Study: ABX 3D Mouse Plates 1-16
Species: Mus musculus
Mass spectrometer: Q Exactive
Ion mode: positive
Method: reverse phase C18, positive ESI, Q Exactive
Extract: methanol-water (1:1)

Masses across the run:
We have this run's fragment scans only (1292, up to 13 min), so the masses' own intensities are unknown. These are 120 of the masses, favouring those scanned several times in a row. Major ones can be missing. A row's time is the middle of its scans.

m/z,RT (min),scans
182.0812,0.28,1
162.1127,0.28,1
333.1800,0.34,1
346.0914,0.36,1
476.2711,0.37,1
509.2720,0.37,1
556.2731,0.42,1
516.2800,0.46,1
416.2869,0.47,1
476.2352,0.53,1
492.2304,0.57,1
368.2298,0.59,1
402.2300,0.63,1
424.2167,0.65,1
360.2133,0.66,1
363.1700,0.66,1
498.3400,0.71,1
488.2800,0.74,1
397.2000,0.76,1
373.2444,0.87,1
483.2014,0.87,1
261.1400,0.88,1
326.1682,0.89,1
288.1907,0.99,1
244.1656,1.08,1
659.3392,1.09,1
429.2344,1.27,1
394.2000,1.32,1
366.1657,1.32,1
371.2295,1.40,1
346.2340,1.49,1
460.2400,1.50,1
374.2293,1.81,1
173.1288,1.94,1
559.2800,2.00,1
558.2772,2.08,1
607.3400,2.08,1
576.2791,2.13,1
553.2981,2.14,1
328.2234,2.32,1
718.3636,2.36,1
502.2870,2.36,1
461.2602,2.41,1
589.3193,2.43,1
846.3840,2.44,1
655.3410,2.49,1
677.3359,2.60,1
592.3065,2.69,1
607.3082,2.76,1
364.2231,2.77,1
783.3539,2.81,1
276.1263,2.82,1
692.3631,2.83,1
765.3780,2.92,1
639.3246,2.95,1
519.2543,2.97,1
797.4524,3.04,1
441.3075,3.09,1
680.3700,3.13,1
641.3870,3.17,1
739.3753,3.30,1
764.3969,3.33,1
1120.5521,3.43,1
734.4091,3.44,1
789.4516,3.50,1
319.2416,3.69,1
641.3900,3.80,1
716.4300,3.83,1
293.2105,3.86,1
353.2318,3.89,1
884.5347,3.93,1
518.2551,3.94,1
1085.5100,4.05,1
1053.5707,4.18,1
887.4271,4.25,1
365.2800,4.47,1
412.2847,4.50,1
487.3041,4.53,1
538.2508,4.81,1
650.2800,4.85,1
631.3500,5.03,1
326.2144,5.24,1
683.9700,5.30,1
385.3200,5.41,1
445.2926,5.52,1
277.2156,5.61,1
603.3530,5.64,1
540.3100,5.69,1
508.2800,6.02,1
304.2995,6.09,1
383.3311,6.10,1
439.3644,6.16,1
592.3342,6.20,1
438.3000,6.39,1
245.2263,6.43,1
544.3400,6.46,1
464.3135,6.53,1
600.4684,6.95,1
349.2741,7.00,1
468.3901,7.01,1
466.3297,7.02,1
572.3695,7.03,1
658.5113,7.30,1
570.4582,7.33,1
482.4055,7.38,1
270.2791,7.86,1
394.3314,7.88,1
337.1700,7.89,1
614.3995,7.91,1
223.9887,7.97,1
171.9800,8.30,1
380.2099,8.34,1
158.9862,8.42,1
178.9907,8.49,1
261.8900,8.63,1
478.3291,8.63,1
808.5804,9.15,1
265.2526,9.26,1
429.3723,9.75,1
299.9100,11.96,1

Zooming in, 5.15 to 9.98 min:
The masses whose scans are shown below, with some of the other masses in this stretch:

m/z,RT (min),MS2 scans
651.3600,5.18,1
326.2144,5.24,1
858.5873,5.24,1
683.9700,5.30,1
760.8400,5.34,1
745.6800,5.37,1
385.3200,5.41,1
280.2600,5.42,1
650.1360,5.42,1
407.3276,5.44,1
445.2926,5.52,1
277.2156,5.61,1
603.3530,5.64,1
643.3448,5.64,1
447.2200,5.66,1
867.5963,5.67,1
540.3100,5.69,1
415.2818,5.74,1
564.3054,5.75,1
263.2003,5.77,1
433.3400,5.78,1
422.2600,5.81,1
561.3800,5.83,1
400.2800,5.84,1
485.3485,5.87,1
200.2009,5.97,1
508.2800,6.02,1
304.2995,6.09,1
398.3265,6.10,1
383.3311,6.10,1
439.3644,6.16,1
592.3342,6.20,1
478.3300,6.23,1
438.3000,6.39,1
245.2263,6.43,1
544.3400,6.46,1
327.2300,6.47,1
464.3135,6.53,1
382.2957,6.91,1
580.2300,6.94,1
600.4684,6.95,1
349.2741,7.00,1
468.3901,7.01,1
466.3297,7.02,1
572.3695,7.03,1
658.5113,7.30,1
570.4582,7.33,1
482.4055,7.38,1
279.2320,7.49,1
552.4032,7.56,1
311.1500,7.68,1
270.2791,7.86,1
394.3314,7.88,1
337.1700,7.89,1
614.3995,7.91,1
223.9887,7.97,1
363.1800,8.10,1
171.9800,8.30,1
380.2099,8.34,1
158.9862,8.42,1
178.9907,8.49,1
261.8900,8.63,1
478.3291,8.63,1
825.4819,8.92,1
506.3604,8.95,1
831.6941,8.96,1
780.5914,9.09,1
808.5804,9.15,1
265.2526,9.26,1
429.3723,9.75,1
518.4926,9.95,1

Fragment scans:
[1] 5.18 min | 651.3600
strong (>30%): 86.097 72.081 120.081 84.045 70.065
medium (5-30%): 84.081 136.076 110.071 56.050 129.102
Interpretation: Formula candidates: C32H51N4O10+, score 0.09. By mass alone: 136.076 C8H10NO+, 120.081 C8H10N+, 110.071 C5H8N3+, 86.097 C5H12N+, 84.081 C5H10N+, 84.045 C4H6NO+, 72.081 C4H10N+, 70.065 C4H8N+, 56.050 C3H6N+.

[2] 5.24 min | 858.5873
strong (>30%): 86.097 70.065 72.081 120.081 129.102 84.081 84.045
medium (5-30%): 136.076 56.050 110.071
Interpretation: By mass alone: 136.076 C8H10NO+, 120.081 C8H10N+, 110.071 C5H8N3+, 86.097 C5H12N+, 84.081 C5H10N+, 84.045 C4H6NO+, 72.081 C4H10N+, 70.065 C4H8N+, 56.050 C3H6N+.

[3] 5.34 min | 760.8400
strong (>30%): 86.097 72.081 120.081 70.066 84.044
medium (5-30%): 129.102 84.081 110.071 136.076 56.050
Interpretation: By mass alone: 136.076 C8H10NO+, 120.081 C8H10N+, 110.071 C5H8N3+, 86.097 C5H12N+, 84.081 C5H10N+, 84.044 C4H6NO+, 72.081 C4H10N+, 70.066 C4H8N+, 56.050 C3H6N+.

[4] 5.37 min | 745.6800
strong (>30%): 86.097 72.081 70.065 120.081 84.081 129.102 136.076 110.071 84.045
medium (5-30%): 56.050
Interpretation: Formula candidates: C47H89N2O4+, score 0.20. By mass alone: 136.076 C8H10NO+, 120.081 C8H10N+, 110.071 C5H8N3+, 86.097 C5H12N+, 84.081 C5H10N+, 84.045 C4H6NO+, 72.081 C4H10N+, 70.065 C4H8N+, 56.050 C3H6N+.

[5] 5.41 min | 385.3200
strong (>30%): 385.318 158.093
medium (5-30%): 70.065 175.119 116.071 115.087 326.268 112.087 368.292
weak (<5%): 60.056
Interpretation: Tentatively C14:0 N-Acyl Arginine, CCCCCCCCCCCCCC(=O)NC(CCCN=C(N)N)C(=O)O or a related isomer (C20H40N4O3, [M+H]+). Confidence 0.57.
Assigned peaks:
- m/z 385.318 precursor
- m/z 368.292 C20H38N3O3+
- m/z 326.268 C19H36NO3+
- m/z 175.119 C6H15N4O2+
- m/z 158.093 C6H12N3O2+
- m/z 116.071 C5H10NO2+
- m/z 115.087 C5H11N2O+
- m/z 112.087 C5H10N3+
- m/z 70.065 C4H8N+

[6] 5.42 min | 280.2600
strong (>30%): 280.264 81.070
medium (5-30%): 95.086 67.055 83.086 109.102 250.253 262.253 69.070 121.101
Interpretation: By mass alone: 69.070 C5H9+, 67.055 C5H7+.

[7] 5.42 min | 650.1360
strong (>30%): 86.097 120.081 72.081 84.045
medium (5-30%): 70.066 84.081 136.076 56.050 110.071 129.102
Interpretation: By mass alone: 136.076 C8H10NO+, 120.081 C8H10N+, 110.071 C5H8N3+, 86.097 C5H12N+, 84.081 C5H10N+, 84.045 C4H6NO+, 72.081 C4H10N+, 70.066 C4H8N+, 56.050 C3H6N+.

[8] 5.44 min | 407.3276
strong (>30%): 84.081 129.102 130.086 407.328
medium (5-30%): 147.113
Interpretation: Likely formula C24H42N2O3 ([M+H]+, ion C24H43N2O3+). A better scan would help confirm this. Confidence 0.76.
Assigned peaks:
- m/z 407.328 precursor
- m/z 147.113 C6H15N2O2+
- m/z 130.086 C6H12NO2+
- m/z 84.081 C5H10N+

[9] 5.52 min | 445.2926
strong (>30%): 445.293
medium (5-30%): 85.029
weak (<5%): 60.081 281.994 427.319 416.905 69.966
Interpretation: Composition C25H42NaO5+; not identified further. Another ion of the same compound would help confirm this. Confidence 0.98.
Assigned peaks:
- m/z 445.293 precursor
- m/z 85.029 C4H5O2+

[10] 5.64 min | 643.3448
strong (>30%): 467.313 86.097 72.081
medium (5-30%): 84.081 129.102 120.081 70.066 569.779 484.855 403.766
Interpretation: Ion formula probably C32H47N6O8+. Confidence 0.66.
Assigned peaks:
- m/z 467.313 C26H39N6O2+
- m/z 120.081 C8H10N+
- m/z 86.097 C5H12N+
- m/z 84.081 C5H10N+
- m/z 72.081 C4H10N+
- m/z 70.066 C4H8N+

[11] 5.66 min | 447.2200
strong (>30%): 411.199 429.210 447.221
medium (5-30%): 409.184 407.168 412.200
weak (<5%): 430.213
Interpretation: Ion formula probably C26H28FN4O2+. A better scan would help confirm this. Confidence 0.76.
Assigned peaks:
- m/z 447.221 precursor
- m/z 429.210 C26H26FN4O+
- m/z 411.199 C26H24FN4+

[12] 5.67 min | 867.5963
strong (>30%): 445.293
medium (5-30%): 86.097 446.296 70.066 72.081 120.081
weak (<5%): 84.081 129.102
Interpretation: By mass alone: 120.081 C8H10N+, 86.097 C5H12N+, 72.081 C4H10N+, 70.066 C4H8N+.

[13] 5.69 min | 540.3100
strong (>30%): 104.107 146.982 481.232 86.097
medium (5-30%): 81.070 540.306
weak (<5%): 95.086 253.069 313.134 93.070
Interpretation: By mass alone: 104.107 C5H14NO+, 86.097 C5H12N+, 81.070 C6H9+.

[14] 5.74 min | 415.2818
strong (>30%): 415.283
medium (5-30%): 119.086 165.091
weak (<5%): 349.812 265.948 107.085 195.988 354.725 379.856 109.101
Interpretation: Ion formula probably C24H40NaO4+. Confidence 0.83.
Assigned peaks:
- m/z 415.283 precursor
- m/z 165.091 C10H13O2+
- m/z 119.086 C9H11+
- m/z 109.101 C8H13+
- m/z 107.085 C8H11+

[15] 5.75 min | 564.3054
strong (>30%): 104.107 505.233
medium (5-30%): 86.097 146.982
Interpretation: A weak lead: LPC 20:5, C28H48NO7P, [M+Na]+. Confidence 0.50.
Assigned peaks:
- m/z 505.233 C25H39NaO7P+
- m/z 146.982 C2H5NaO4P+
- m/z 104.107 C5H14NO+
- m/z 86.097 C5H12N+

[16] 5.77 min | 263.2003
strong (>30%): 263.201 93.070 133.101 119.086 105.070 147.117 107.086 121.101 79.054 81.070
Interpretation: A weak lead: FA 17:3;O, C17H28O3, [M+H-H2O]+. Confidence 0.69.
Assigned peaks:
- m/z 263.201 precursor
- m/z 147.117 C11H15+
- m/z 133.101 C10H13+
- m/z 121.101 C9H13+
- m/z 119.086 C9H11+
- m/z 107.086 C8H11+
- m/z 105.070 C8H9+
- m/z 93.070 C7H9+
- m/z 81.070 C6H9+
- m/z 79.054 C6H7+

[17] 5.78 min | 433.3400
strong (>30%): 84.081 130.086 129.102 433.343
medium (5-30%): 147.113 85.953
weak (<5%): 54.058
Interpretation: Likely the lipid FA 20:4 amide of lysine (C26H44N2O3, [M+H]+). Confidence 0.90.
Assigned peaks:
- m/z 433.343 precursor
- m/z 147.113 C6H15N2O2+
- m/z 130.086 C6H12NO2+
- m/z 84.081 C5H10N+

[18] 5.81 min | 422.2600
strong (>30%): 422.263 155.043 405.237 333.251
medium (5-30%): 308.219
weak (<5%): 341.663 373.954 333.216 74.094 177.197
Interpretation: Tentatively CCCCCCCCCCCCCC(=O)NCC(=O)NC(CC(N)=O)C(=O)O or a related isomer (C20H37N3O5, [M+Na]+). Confidence 0.51. Likely class: Carboxylic acids and derivatives.
Assigned peaks:
- m/z 422.263 precursor
- m/z 405.237 C20H34N2NaO5+
- m/z 333.251 C18H34N2NaO2+
- m/z 333.216 C17H30N2NaO3+
- m/z 155.043 C4H8N2NaO3+
Chance of each structure for C20H37N3O5 [M+Na]+:
- CCCCCCCCCCCCCC(=O)NCC(=O)NC(CC(N)=O)C(=O)O (0.21)
- something else (0.79)

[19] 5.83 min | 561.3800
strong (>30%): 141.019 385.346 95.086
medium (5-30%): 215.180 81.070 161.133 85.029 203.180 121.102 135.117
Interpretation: By mass alone: 161.133 C12H17+, 141.019 C6H5O4+, 135.117 C10H15+, 121.102 C9H13+, 95.086 C7H11+, 85.029 C4H5O2+, 81.070 C6H9+.

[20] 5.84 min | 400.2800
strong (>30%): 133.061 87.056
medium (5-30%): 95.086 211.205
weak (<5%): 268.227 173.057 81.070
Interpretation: Tentatively CCCCCCCCCCCCCC(=O)NCC(=O)NC(CC(N)=O)C(=O)O or a related isomer (C20H37N3O5, [M+H]+). Confidence 0.66.
Assigned peaks:
- m/z 268.227 C16H30NO2+
- m/z 211.205 C14H27O+
- m/z 173.057 C6H9N2O4+
- m/z 133.061 C4H9N2O3+
- m/z 95.086 C7H11+
- m/z 87.056 C3H7N2O+
- m/z 81.070 C6H9+

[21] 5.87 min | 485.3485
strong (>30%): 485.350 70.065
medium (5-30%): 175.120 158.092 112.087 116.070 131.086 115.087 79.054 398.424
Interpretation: Likely formula C28H44N4O3 ([M+H]+, ion C28H45N4O3+). Confidence 0.94. Likely class: Carboxylic acids and derivatives.
Assigned peaks:
- m/z 485.350 precursor
- m/z 175.120 C6H15N4O2+
- m/z 158.092 C6H12N3O2+
- m/z 131.086 C10H11+
- m/z 116.070 C5H10NO2+
- m/z 115.087 C5H11N2O+
- m/z 112.087 C5H10N3+
- m/z 79.054 C6H7+
- m/z 70.065 C4H8N+

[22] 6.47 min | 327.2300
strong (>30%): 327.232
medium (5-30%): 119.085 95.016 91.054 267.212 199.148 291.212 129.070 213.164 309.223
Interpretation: Composition C20H32NaO2+; not identified further. Confidence 0.95.
Assigned peaks:
- m/z 327.232 precursor
- m/z 267.212 C20H27+
- m/z 213.164 C16H21+
- m/z 199.148 C15H19+
- m/z 129.070 C10H9+
- m/z 119.085 C9H11+
- m/z 91.054 C7H7+

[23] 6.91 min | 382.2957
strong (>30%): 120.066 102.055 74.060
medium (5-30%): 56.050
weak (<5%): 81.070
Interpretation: Composition C22H40NO4+; not identified further. Confidence 1.00.
Assigned peaks:
- m/z 120.066 C4H10NO3+
- m/z 102.055 C4H8NO2+
- m/z 81.070 C6H9+
- m/z 74.060 C3H8NO+
- m/z 56.050 C3H6N+

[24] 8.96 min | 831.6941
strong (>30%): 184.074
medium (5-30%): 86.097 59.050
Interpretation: Ion formula probably C47H96N2O7P+. Another ion of the same compound would help confirm this. Confidence 0.83.
Assigned peaks:
- m/z 184.074 C5H15NO4P+
- m/z 86.097 C5H12N+
- m/z 59.050 C3H7O+

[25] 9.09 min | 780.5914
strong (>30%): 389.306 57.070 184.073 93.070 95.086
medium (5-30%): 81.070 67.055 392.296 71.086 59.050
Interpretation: Composition C45H83NO7P+; not identified further. Confidence 0.98. Likely class: Glycerophospholipids.
Assigned peaks:
- m/z 392.296 C27H38NO+
- m/z 389.306 C25H41O3+
- m/z 184.073 C5H15NO4P+
- m/z 95.086 C7H11+
- m/z 93.070 C7H9+
- m/z 81.070 C6H9+
- m/z 71.086 C5H11+
- m/z 67.055 C5H7+
- m/z 59.050 C3H7O+
- m/z 57.070 C4H9+

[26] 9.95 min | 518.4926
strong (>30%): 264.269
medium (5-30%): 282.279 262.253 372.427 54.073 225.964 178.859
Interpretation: ceramide; Cer 18:1;O2/16:1; C34H65NO3; [M+H-H2O]+.
Assigned peaks:
- m/z 282.279 C18H36NO+
- m/z 264.269 C18H34N+
- m/z 262.253 C18H32N+

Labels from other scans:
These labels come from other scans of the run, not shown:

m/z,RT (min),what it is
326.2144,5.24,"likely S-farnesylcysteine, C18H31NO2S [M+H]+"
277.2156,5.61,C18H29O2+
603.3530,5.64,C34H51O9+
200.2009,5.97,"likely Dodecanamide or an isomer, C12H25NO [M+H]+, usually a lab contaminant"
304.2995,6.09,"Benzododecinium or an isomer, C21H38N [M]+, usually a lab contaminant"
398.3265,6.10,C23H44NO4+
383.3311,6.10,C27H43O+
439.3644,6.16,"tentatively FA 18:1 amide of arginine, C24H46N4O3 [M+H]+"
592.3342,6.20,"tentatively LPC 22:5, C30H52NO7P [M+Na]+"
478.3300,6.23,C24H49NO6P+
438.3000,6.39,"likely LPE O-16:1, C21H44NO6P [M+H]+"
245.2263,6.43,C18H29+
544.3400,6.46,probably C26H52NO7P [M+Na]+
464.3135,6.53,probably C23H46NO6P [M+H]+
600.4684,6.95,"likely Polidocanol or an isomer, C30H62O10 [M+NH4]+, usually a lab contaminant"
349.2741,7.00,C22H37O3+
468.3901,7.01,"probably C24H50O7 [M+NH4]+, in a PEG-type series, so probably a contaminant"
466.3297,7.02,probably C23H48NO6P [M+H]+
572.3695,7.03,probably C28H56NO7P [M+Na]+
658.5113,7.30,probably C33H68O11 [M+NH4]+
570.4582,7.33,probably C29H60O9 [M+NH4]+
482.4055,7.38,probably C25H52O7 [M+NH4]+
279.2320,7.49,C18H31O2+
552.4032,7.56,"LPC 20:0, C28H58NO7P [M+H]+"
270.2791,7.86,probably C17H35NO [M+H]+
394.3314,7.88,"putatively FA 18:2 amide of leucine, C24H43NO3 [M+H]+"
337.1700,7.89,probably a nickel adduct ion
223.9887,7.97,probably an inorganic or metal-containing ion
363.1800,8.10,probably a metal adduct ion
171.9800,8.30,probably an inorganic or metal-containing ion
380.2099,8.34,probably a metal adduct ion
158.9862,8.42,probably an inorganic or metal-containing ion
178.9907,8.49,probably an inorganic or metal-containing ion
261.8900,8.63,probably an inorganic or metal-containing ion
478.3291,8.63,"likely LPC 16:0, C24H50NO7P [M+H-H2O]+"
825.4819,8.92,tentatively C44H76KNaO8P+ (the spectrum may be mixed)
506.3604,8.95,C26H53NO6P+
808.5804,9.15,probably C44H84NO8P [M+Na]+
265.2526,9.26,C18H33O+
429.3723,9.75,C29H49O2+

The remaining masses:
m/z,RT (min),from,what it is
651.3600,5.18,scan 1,not assigned
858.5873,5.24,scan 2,not assigned
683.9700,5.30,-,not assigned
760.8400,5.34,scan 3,not assigned
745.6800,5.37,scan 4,not assigned
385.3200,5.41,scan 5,"tentatively C14:0 N-Acyl Arginine or an isomer, C20H40N4O3 [M+H]+"
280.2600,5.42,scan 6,not assigned
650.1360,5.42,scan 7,not assigned
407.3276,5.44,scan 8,probably C24H42N2O3 [M+H]+
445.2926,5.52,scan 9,probably C25H42NaO5+
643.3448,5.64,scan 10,tentatively C32H47N6O8+
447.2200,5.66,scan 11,tentatively C26H28FN4O2+
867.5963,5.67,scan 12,not assigned
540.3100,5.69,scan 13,not assigned
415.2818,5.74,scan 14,tentatively C24H40NaO4+
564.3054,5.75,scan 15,"tentatively LPC 20:5, C28H48NO7P [M+Na]+"
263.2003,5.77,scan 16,"tentatively FA 17:3;O, C17H28O3 [M+H-H2O]+"
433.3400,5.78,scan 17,"likely FA 20:4 amide of lysine, C26H44N2O3 [M+H]+"
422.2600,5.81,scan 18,"tentatively CCCCCCCCCCCCCC(=O)NCC(=O)NC(CC(N)=O)C(=O)O or an isomer, C20H37N3O5 [M+Na]+"
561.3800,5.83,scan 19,not assigned
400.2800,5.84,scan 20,"tentatively CCCCCCCCCCCCCC(=O)NCC(=O)NC(CC(N)=O)C(=O)O or an isomer, C20H37N3O5 [M+H]+"
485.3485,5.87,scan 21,probably C28H44N4O3 [M+H]+
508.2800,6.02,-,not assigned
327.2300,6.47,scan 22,C20H32NaO2+
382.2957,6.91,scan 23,C22H40NO4+
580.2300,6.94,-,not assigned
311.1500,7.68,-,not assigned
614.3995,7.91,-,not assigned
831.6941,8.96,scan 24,tentatively C47H96N2O7P+
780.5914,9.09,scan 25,C45H83NO7P+
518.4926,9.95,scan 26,"Cer 18:1;O2/16:1, C34H65NO3 [M+H-H2O]+"